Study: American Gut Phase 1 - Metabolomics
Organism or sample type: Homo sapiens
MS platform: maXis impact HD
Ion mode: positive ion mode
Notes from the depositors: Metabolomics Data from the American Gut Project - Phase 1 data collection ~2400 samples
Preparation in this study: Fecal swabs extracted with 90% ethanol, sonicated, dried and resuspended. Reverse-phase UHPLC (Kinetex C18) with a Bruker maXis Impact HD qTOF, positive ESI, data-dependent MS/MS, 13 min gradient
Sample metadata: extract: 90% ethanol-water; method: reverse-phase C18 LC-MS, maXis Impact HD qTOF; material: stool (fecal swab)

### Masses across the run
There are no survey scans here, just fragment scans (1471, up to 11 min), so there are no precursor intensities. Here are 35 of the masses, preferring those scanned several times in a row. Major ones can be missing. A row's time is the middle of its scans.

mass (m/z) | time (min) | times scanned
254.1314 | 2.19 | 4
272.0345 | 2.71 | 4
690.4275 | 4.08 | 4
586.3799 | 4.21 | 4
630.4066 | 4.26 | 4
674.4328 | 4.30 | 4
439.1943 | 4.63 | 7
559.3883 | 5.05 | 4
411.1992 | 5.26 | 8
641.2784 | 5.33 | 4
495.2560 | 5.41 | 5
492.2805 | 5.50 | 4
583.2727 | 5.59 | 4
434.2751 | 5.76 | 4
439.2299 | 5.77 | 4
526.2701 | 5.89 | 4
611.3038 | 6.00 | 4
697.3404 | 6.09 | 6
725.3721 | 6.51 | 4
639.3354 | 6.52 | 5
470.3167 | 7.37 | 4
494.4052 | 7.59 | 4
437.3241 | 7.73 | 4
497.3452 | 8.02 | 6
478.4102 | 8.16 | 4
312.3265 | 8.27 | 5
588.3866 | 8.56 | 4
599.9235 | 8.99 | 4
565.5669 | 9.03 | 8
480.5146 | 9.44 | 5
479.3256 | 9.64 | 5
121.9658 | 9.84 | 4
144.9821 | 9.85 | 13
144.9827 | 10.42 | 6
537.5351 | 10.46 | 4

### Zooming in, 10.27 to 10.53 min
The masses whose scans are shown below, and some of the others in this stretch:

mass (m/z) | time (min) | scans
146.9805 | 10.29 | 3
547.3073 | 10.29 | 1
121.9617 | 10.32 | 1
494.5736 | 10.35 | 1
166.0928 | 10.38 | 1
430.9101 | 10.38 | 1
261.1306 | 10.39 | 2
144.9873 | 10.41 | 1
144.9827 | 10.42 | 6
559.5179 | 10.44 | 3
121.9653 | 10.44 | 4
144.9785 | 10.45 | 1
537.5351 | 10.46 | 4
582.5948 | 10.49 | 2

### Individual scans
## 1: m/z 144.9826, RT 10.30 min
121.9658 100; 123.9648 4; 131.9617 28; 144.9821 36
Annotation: Likely inorganic or metal-containing ion. Estimated probability 0.80.

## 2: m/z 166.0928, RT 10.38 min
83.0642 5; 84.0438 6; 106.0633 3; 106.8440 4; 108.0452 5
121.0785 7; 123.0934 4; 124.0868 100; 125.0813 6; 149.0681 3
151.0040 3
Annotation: Fragments with one fitting formula: 84.0438 C4H6NO+.

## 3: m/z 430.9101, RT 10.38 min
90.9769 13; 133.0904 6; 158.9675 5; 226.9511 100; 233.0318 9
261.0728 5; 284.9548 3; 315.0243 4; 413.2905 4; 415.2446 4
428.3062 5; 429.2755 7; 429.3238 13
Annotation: Likely salt cluster ion. Estimated probability 0.80.

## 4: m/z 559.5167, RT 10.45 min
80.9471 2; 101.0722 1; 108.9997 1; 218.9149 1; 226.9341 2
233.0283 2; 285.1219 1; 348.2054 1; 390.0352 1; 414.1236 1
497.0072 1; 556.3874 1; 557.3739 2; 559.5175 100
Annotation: Ion formula probably C34H68N2NaO2+. Another ion of the same compound would help confirm this.

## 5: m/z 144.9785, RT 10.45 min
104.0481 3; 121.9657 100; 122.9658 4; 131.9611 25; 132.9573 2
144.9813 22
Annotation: Likely inorganic or metal-containing ion. Estimated probability 0.80.

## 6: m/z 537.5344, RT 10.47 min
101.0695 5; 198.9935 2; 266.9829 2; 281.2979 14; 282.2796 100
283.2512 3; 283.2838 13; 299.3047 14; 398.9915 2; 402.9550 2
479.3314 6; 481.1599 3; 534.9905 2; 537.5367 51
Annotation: Tentatively N-[2-(hexadecanoylamino)ethyl]hexadecanamide, CCCCCCCCCCCCCCCC(=O)NCCNC(=O)CCCCCCCCCCCCCCC or a related isomer (C34H68N2O2, [M+H]+). Estimated probability 0.69. Likely class: Fatty Acyls.
Assigned peaks:
  m/z 537.5367 precursor
  m/z 299.3047 C18H39N2O+
  m/z 282.2796 C18H36NO+

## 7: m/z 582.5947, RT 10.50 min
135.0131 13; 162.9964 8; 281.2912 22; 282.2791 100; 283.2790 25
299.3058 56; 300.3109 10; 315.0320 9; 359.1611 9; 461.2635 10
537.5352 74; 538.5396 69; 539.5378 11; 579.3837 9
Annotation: Tentatively N-[2-(hexadecanoylamino)ethyl]octadecanamide, CCCCCCCCCCCCCCCCCC(=O)NCCNC(=O)CCCCCCCCCCCCCCC or a related isomer (C36H72N2O2, [M+NH4]+). This scan alone may not settle the call. Estimated probability 0.64.
Assigned peaks:
  m/z 537.5352 C34H69N2O2+ loss of C2H7N
  m/z 299.3058 C18H39N2O+
  m/z 282.2791 C18H36NO+

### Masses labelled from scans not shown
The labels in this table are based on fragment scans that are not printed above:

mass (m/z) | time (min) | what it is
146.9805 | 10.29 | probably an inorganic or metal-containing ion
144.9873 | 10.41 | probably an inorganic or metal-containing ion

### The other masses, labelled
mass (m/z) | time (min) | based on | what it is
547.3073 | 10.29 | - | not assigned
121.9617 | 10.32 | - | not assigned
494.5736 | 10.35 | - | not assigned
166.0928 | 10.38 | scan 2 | not assigned
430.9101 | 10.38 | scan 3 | probably a salt cluster ion
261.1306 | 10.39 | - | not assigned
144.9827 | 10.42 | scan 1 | probably an inorganic or metal-containing ion
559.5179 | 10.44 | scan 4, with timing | probably [M+Na]+ of the molecule that gives 537.5351 (tentatively N-[2-(hexadecanoylamino)ethyl]hexadecanamide or an isomer), usually a lab contaminant
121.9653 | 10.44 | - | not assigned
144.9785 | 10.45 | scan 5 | probably an inorganic or metal-containing ion
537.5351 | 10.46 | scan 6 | tentatively N-[2-(hexadecanoylamino)ethyl]hexadecanamide or an isomer, C34H68N2O2 [M+H]+, usually a lab contaminant
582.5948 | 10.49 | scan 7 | tentatively N-[2-(hexadecanoylamino)ethyl]octadecanamide or an isomer, C36H72N2O2 [M+NH4]+, usually a lab contaminant

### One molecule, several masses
- At 10.46 min, 2 masses probably come from one molecule, tentatively N-[2-(hexadecanoylamino)ethyl]hexadecanamide or an isomer (C34H68N2O2), usually a lab contaminant: 537.5351 [M+H]+ and 559.5179 [M+Na]+.